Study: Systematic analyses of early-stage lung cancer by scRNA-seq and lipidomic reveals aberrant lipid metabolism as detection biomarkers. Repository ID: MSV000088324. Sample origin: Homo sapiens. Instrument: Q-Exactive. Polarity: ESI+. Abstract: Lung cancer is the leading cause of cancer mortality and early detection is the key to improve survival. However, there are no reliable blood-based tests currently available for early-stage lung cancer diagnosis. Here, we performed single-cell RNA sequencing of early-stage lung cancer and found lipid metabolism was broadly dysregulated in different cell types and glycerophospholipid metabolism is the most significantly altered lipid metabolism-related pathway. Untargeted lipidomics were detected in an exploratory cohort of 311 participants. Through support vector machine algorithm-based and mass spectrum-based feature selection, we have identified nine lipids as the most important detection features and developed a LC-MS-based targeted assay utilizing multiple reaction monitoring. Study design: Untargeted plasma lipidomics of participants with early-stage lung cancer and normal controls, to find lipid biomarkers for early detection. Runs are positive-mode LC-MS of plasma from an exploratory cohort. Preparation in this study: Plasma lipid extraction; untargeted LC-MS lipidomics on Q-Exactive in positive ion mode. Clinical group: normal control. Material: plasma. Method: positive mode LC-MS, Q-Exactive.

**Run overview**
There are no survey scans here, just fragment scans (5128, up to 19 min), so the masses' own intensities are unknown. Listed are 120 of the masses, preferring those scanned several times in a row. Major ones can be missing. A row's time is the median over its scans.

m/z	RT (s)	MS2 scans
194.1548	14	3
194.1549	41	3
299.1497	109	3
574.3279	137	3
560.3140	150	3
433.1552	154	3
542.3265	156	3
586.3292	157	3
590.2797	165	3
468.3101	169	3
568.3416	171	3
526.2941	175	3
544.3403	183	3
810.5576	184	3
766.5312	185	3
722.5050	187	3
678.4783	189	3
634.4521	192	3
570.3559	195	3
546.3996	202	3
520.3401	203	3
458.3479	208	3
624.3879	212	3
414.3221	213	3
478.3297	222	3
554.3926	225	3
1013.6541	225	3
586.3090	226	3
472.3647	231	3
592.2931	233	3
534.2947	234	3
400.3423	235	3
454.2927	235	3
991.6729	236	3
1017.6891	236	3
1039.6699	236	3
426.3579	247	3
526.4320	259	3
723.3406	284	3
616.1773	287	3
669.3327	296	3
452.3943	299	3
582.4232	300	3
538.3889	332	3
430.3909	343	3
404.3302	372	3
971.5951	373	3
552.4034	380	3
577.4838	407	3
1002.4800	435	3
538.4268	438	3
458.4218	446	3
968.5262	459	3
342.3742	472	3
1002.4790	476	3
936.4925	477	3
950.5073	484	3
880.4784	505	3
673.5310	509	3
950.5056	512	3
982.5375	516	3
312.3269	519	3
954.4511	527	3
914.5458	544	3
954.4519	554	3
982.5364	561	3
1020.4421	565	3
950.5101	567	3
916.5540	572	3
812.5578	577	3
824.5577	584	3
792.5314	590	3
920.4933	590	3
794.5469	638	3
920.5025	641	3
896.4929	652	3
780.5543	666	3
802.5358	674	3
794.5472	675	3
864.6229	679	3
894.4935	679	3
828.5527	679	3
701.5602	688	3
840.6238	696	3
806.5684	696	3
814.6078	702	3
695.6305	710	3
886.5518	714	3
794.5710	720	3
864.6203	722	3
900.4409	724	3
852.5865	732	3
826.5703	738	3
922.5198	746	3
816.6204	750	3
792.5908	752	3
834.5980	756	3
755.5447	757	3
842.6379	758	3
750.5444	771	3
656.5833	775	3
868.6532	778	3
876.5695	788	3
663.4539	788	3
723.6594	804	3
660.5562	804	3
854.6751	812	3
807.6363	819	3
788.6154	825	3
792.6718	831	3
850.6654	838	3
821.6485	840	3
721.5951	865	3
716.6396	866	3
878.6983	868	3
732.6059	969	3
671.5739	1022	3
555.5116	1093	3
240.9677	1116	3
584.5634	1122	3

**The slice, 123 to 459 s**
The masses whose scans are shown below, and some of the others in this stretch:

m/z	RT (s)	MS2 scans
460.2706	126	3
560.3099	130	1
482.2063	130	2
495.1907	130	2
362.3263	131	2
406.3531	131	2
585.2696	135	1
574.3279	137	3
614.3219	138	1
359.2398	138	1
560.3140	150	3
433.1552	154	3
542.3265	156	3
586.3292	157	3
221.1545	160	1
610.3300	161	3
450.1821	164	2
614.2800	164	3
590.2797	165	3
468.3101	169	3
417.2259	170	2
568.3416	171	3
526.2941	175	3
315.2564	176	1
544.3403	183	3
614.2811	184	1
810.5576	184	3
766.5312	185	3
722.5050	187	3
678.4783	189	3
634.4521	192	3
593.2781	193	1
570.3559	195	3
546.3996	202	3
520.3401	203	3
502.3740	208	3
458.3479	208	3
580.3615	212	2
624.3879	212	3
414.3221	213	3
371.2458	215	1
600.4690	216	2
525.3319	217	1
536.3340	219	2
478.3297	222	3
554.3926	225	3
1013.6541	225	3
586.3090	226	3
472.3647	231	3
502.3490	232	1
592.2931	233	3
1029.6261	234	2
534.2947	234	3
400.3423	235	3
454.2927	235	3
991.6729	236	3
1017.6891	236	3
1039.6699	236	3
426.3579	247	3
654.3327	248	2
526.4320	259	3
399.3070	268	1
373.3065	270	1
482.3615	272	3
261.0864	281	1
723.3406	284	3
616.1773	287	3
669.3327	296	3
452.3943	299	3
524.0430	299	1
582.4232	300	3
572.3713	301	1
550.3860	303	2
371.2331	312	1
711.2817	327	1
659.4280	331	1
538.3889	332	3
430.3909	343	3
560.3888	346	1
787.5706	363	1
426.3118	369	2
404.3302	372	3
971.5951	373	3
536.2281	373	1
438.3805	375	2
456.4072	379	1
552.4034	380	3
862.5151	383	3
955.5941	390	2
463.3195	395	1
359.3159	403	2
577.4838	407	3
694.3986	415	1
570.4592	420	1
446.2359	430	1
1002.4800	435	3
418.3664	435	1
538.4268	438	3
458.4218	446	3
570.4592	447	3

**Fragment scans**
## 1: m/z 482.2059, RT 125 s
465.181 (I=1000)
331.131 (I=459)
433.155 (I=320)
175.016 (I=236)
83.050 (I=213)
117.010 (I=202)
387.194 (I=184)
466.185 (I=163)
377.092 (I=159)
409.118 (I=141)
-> Tentative composition C20H38NO8P2+. Estimated probability 0.72.
Peak assignments:
465.181 C20H35O8P2+ loss of NH3
433.155 C19H31O7P2+
409.118 C16H27O8P2+ loss of C4H11N
175.016 C6H8O4P+
83.050 C5H7O+

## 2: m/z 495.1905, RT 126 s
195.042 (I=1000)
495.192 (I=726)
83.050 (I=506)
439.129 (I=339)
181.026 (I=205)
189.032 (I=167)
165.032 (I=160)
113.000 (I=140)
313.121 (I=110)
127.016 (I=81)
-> Losses from the precursor: C4H8 to 439.129. Formula candidates: C21H37O9P2+, score 0.21.

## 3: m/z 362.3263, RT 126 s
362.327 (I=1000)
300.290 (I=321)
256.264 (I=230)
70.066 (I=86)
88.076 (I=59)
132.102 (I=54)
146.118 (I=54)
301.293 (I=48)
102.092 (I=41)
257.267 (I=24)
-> Tentatively CCCCCCCCCCCCN(CCOCCO)CCOCCO or a related isomer (C20H43NO4, [M+H]+). Estimated probability 0.56. Class: Organonitrogen compounds.
Peak assignments:
362.327 C20H44NO4+ (precursor)
300.290 C18H38NO2+ loss of C2H6O2
256.264 C16H34NO+
146.118 C7H16NO2+
132.102 C6H14NO2+
102.092 C5H12NO+
88.076 C4H10NO+
70.066 C4H8N+

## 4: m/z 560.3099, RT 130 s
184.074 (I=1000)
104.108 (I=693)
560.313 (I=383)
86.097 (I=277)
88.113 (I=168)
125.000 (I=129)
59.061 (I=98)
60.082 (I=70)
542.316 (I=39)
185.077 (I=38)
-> Tentatively the lipid LPC 18:1 (C26H52NO7P, [M+K]+). Estimated probability 0.54.
Peak assignments:
560.313 C26H52KNO7P+ (precursor)
104.108 C5H14NO+
88.113 C5H14N+
86.097 C5H12N+
60.082 C3H10N+

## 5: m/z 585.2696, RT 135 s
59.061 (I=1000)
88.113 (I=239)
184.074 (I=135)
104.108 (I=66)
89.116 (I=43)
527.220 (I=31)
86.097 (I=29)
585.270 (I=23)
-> Fragments with one fitting formula: 104.108 C5H14NO+, 88.113 C5H14N+, 59.061 C2H7N2+.

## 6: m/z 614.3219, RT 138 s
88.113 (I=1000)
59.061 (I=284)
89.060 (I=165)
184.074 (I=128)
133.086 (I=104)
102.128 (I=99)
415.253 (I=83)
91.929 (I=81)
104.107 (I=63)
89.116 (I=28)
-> Fragments with one fitting formula: 104.107 C5H14NO+, 102.128 C6H16N+, 89.060 C4H9O2+, 88.113 C5H14N+, 59.061 C2H7N2+. Often a marker: 89.060 (polyethylene glycol unit); isomers are possible.

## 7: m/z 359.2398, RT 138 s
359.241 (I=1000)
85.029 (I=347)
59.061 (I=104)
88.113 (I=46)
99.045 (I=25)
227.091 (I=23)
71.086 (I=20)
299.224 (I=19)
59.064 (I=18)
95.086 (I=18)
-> Likely formula C17H36O6 ([M+Na]+, ion C17H36NaO6+). Estimated probability 0.88. Class: Organooxygen compounds. This ion alone may not settle the call.
Peak assignments:
359.241 C17H36NaO6+ (precursor)
99.045 C5H7O2+
95.086 C7H11+
85.029 C4H5O2+
71.086 C5H11+

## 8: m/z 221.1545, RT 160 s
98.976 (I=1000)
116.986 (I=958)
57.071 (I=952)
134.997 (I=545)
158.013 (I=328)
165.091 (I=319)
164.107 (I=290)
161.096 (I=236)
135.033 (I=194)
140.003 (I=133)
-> Likely formula C14H20O2 ([M+H]+, ion C14H21O2+). Much of the strong signal is not assigned to this ion.

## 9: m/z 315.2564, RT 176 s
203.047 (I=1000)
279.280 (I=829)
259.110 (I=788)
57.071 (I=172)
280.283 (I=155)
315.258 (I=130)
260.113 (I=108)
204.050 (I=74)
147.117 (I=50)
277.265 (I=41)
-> Losses from the precursor: HCl to 279.280. Fragments with one fitting formula: 57.071 C4H9+.

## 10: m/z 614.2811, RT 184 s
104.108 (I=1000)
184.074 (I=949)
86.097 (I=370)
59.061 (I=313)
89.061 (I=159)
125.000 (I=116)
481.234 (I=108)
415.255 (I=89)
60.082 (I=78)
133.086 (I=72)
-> Fragments with one fitting formula: 104.108 C5H14NO+, 89.061 C4H9O2+, 86.097 C5H12N+, 60.082 C3H10N+, 59.061 C2H7N2+. Often a marker: 104.108 (choline), 89.061 (polyethylene glycol unit); isomers are possible.

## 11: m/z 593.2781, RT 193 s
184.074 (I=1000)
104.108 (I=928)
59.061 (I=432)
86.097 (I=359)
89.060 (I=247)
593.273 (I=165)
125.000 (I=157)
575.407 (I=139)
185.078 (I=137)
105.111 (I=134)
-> Fragments with one fitting formula: 104.108 C5H14NO+, 89.060 C4H9O2+, 86.097 C5H12N+, 59.061 C2H7N2+. Often a marker: 104.108 (choline), 89.060 (polyethylene glycol unit); isomers are possible.

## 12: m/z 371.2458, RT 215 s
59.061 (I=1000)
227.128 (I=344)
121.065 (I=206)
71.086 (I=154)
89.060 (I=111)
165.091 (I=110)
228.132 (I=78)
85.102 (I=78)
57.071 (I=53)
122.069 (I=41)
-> Fragments with one fitting formula: 89.060 C4H9O2+, 85.102 C6H13+, 71.086 C5H11+, 59.061 C2H7N2+, 57.071 C4H9+.

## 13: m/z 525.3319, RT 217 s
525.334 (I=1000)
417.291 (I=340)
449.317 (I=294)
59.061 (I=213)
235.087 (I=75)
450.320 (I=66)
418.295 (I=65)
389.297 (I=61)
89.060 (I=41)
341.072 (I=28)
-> Fragments with one fitting formula: 89.060 C4H9O2+, 59.061 C2H7N2+. Formula candidates: C31H45N2O5+, score 0.11.

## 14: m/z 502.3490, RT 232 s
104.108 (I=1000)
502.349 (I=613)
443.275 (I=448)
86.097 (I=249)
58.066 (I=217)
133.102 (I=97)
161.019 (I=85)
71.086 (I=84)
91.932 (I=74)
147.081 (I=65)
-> Fragments with one fitting formula: 104.108 C5H14NO+, 86.097 C5H12N+, 71.086 C5H11+, 58.066 C3H8N+. Often a marker: 104.108 (choline), 86.097 (leucine or isoleucine immonium); isomers are possible.

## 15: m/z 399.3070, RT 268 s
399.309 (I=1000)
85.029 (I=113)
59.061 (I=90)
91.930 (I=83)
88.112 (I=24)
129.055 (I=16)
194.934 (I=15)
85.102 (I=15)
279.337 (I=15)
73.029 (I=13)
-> Ion formula C21H44NaO5+; adduct and structure open. This ion alone may not settle the call.

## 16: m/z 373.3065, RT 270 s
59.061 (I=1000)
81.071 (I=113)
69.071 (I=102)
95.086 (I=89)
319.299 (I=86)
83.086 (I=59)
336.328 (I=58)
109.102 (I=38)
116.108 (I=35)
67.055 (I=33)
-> Fragments with one fitting formula: 95.086 C7H11+, 83.086 C6H11+, 81.071 C6H9+, 69.071 C5H9+, 59.061 C2H7N2+. Formula candidates: C20H41N2O4+, score 0.46.

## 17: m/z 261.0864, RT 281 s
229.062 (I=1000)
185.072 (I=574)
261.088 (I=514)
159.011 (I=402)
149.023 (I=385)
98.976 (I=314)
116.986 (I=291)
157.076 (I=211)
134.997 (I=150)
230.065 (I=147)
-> Reads as calcium adduct ion (CaC7H20NO5Na+). Estimated probability 0.60.

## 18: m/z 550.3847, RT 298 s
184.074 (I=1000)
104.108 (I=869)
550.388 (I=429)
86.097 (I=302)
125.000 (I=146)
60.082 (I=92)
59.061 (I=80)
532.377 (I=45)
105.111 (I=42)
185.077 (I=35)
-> Fragments are those of a lysophosphatidylcholine. Mass fits LPC 20:1, C28H56NO7P, as [M+H]+. The chain is known only by its carbons and double bonds.
Peak assignments:
550.388 C28H57NO7P+ (precursor)
532.377 C28H55NO6P+ loss of H2O
184.074 C5H15NO4P+
125.000 C2H6O4P+
104.108 C5H14NO+
86.097 C5H12N+
60.082 C3H10N+

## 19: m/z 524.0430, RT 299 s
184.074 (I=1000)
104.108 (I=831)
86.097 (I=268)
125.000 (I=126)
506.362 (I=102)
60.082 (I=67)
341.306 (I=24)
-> Fragments with one fitting formula: 104.108 C5H14NO+, 86.097 C5H12N+, 60.082 C3H10N+. Often a marker: 104.108 (choline); isomers are possible.

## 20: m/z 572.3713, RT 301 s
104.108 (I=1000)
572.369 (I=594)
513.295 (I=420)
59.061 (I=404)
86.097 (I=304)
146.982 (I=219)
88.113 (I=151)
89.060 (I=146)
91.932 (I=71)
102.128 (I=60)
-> Appears at about the same time as scan 18, and the two masses fit one molecule, C28H56NO7P, as [M+H]+ there and [M+Na]+ here. The ion is then C28H56NNaO7P+.
Peak assignments:
572.369 C28H56NNaO7P+ (precursor)
513.295 C25H47NaO7P+ loss of C3H9N
146.982 C2H5NaO4P+
104.108 C5H14NO+
102.128 C6H16N+
88.113 C5H14N+
86.097 C5H12N+

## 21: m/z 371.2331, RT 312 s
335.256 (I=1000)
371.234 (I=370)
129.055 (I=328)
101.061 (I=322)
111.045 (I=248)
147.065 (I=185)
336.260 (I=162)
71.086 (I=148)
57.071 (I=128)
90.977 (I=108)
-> Likely formula C19H37ClO3 ([M+Na]+, ion C19H37ClNaO3+). Estimated probability 0.90.
Peak assignments:
371.234 C19H37ClNaO3+ (precursor)
335.256 C19H36NaO3+ loss of HCl
101.061 C5H9O2+
71.086 C5H11+
57.071 C4H9+
Structure candidates for C19H37ClO3 [M+Na]+, most likely first:
methyl 9-chloro-10-hydroxyoctadecanoate, CCCCCCCCC(O)C(Cl)CCCCCCCC(=O)OC (11%)
methyl 10-chloro-9-hydroxyoctadecanoate, CCCCCCCCC(Cl)C(O)CCCCCCCC(=O)OC (9%)
(3-chloro-2-hydroxypropyl) hexadecanoate, CCCCCCCCCCCCCCCC(=O)OCC(O)CCl (8%)
methyl 11-chloro-12-hydroxyoctadecanoate, CCCCCCC(O)C(Cl)CCCCCCCCCC(=O)OC (6%)
methyl 12-chloro-11-hydroxyoctadecanoate, CCCCCCC(Cl)C(O)CCCCCCCCCC(=O)OC (5%)
none of these (61%)

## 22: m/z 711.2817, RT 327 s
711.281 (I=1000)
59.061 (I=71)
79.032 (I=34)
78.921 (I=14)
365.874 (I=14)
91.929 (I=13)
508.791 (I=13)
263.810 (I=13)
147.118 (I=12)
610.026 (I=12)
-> Fragments with one fitting formula: 147.118 C11H15+, 59.061 C2H7N2+.

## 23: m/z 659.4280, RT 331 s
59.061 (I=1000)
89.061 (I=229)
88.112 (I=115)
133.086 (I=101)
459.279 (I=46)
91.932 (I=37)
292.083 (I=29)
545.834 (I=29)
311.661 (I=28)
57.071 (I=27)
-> Fragments with one fitting formula: 89.061 C4H9O2+, 88.112 C5H14N+, 59.061 C2H7N2+. Often a marker: 89.061 (polyethylene glycol unit); isomers are possible.

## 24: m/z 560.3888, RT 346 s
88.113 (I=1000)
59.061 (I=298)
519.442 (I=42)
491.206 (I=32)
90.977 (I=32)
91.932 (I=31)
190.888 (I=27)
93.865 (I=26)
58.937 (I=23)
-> Tentatively CCCCN(C)C(=O)CCCCCCCCCCC1Cc2cc(O)ccc2C2CCC3(C)C(O)C(Cl)CC3C12 or a related isomer (C34H54ClNO3, [M+H]+). Estimated probability 0.60.
Peak assignments:
88.113 C5H14N+

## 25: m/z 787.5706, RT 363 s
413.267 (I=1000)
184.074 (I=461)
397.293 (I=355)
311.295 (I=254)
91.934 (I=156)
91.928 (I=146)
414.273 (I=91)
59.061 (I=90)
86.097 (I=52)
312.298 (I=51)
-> Fragments with one fitting formula: 86.097 C5H12N+, 59.061 C2H7N2+.

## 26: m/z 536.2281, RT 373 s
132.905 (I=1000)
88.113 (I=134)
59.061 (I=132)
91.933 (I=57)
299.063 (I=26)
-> Fragments with one fitting formula: 88.113 C5H14N+, 59.061 C2H7N2+.

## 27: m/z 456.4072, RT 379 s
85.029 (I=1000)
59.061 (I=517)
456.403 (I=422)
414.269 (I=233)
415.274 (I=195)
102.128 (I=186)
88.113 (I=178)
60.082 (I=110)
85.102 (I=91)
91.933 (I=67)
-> Tentative composition C27H54NO4+. Estimated probability 0.73.
Peak assignments:
456.403 C27H54NO4+ (precursor)
102.128 C6H16N+
88.113 C5H14N+
85.102 C6H13+
85.029 C4H5O2+
60.082 C3H10N+

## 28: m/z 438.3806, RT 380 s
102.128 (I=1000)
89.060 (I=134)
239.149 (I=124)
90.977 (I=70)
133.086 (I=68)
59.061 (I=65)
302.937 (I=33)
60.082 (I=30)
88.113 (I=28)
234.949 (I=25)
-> Tentative composition C23H52NO6+. Estimated probability 0.76.
Peak assignments:
239.149 C10H23O6+

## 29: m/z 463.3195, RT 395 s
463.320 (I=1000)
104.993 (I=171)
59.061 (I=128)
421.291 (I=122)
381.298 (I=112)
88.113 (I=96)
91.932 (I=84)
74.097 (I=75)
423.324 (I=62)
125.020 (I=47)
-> Fragments with one fitting formula: 88.113 C5H14N+, 74.097 C4H12N+, 59.061 C2H7N2+.

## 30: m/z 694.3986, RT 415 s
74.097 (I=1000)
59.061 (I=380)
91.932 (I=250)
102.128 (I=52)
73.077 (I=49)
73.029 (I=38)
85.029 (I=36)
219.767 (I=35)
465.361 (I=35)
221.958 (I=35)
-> Fragments with one fitting formula: 102.128 C6H16N+, 74.097 C4H12N+, 59.061 C2H7N2+.

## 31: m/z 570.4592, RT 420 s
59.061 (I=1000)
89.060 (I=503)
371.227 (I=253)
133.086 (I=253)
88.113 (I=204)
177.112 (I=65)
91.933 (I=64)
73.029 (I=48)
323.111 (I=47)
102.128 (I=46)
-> Tentative composition C29H64NO9+. This spectrum alone may not be enough to confirm it. Estimated probability 0.59.
Peak assignments:
371.227 C16H35O9+
177.112 C8H17O4+
133.086 C6H13O3+
89.060 C4H9O2+
73.029 C3H5O2+

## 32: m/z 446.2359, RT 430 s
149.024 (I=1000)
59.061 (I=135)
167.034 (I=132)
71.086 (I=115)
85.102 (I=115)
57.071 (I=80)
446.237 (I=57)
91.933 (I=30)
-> Fragments with one fitting formula: 85.102 C6H13+, 71.086 C5H11+, 59.061 C2H7N2+, 57.071 C4H9+.

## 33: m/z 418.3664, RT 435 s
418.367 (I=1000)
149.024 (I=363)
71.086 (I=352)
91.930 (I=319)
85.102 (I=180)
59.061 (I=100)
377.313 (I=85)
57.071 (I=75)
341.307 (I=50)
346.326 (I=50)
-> Fragments with one fitting formula: 85.102 C6H13+, 71.086 C5H11+, 59.061 C2H7N2+, 57.071 C4H9+.

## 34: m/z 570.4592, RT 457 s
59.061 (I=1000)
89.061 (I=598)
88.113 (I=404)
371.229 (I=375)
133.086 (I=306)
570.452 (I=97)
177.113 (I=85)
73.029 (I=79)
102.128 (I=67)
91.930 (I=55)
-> Tentative composition C29H64NO9+. This spectrum alone may not be enough to confirm it. Estimated probability 0.62.
Peak assignments:
371.229 C16H35O9+
177.113 C8H17O4+
133.086 C6H13O3+
89.061 C4H9O2+
73.029 C3H5O2+

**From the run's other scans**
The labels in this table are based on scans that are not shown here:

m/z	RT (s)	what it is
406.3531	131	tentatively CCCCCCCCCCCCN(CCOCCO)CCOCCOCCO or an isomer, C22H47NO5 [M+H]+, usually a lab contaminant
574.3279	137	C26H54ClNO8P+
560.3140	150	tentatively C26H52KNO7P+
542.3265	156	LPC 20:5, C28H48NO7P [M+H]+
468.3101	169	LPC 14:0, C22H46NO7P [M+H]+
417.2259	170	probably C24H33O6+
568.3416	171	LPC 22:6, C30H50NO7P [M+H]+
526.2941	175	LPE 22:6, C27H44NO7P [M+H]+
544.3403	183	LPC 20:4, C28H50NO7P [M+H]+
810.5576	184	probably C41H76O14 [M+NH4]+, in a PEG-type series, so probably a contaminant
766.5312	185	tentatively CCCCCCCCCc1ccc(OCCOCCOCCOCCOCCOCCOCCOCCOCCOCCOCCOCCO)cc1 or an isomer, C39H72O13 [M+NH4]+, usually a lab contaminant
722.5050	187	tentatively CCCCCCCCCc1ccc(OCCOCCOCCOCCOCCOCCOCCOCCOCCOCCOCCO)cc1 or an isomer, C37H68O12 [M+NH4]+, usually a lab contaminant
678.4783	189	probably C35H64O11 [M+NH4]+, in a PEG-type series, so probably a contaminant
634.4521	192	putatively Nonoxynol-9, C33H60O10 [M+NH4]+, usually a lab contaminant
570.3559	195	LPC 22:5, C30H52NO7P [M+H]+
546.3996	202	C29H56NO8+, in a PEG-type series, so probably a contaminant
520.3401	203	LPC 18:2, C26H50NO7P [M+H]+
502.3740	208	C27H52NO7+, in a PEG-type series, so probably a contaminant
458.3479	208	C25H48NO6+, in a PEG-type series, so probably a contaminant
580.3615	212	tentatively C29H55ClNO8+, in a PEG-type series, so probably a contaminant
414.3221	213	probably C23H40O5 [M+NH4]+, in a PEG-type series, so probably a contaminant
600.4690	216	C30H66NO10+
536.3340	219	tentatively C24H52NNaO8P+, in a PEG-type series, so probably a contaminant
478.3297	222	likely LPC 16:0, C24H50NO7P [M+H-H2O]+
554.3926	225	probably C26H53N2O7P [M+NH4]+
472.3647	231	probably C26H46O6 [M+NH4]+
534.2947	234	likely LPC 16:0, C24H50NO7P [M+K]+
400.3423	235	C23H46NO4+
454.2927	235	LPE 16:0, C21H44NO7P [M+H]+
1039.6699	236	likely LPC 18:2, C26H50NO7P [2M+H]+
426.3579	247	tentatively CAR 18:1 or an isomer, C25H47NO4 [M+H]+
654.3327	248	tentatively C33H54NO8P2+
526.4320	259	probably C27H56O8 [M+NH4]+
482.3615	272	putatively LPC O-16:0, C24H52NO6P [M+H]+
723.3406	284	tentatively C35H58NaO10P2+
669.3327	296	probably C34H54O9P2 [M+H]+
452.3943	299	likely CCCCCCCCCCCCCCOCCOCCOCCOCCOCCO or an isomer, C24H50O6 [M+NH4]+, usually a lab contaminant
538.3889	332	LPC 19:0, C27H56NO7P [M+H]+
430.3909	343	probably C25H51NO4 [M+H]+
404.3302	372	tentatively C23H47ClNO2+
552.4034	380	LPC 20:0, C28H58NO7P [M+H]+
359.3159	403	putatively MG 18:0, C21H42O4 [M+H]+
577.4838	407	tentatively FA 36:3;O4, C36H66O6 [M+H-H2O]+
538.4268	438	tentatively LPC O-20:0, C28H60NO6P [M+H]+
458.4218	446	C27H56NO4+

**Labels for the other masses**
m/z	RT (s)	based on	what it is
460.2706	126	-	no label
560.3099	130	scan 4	tentatively LPC 18:1, C26H52NO7P [M+K]+
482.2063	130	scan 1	tentatively C20H38NO8P2+
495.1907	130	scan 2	no label
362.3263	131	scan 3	tentatively CCCCCCCCCCCCN(CCOCCO)CCOCCO or an isomer, C20H43NO4 [M+H]+, usually a lab contaminant
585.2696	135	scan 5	no label
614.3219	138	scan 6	no label
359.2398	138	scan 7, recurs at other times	probably C17H36O6 [M+Na]+ (perhaps background, or a peak's tail)
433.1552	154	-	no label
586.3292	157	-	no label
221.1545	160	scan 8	probably C14H20O2 [M+H]+ (the spectrum may be mixed)
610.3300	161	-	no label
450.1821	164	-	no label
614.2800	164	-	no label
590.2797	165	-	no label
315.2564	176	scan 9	no label
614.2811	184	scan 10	no label
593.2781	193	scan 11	no label
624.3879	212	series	likely an ethoxylated polymer, one of a series 44.026 Da apart in neutral mass
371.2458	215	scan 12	no label
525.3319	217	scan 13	no label
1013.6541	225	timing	probably [2M+Na]+ of the molecule that gives 478.3297 (likely LPC 16:0)
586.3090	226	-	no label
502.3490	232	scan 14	no label
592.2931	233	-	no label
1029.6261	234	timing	probably [2M+K]+ of the molecule that gives 534.2947 (likely LPC 16:0)
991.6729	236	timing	probably [2M+H]+ of the molecule that gives 534.2947 (likely LPC 16:0)
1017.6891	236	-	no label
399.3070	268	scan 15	probably C21H44NaO5+
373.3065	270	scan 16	no label
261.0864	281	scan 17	probably a calcium adduct ion
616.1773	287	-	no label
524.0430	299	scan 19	no label
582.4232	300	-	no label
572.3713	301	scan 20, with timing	probably [M+Na]+ of the molecule that gives 550.3860 (LPC 20:1)
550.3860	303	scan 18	LPC 20:1, C28H56NO7P [M+H]+
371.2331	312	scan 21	probably C19H37ClO3 [M+Na]+
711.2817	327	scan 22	no label
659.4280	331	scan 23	no label
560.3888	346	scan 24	tentatively CCCCN(C)C(=O)CCCCCCCCCCC1Cc2cc(O)ccc2C2CCC3(C)C(O)C(Cl)CC3C12 or an isomer, C34H54ClNO3 [M+H]+
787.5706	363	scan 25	no label
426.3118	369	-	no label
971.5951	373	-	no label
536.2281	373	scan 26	no label
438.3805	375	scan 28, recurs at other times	tentatively C23H52NO6+ (perhaps background, or a peak's tail)
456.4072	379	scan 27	tentatively C27H54NO4+
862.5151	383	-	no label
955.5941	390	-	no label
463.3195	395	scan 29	no label
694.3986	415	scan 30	no label
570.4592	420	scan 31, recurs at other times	tentatively C29H64NO9+ (perhaps background, or a peak's tail)
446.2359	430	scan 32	no label
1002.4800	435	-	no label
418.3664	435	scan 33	no label
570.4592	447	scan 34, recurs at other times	tentatively C29H64NO9+ (perhaps background, or a peak's tail)

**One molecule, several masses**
- At 222 s, 2 masses probably come from one molecule, likely LPC 16:0 (C24H50NO7P): 478.3297 [M+H-H2O]+ and 1013.6541 [2M+Na]+.
- At 234 s, 3 masses probably come from one molecule, likely LPC 16:0 (C24H50NO7P): 534.2947 [M+K]+, 991.6729 [2M+H]+ and 1029.6261 [2M+K]+.
- At 303 s, 2 masses probably come from one molecule, LPC 20:1 (C28H56NO7P): 550.3860 [M+H]+ and 572.3713 [M+Na]+.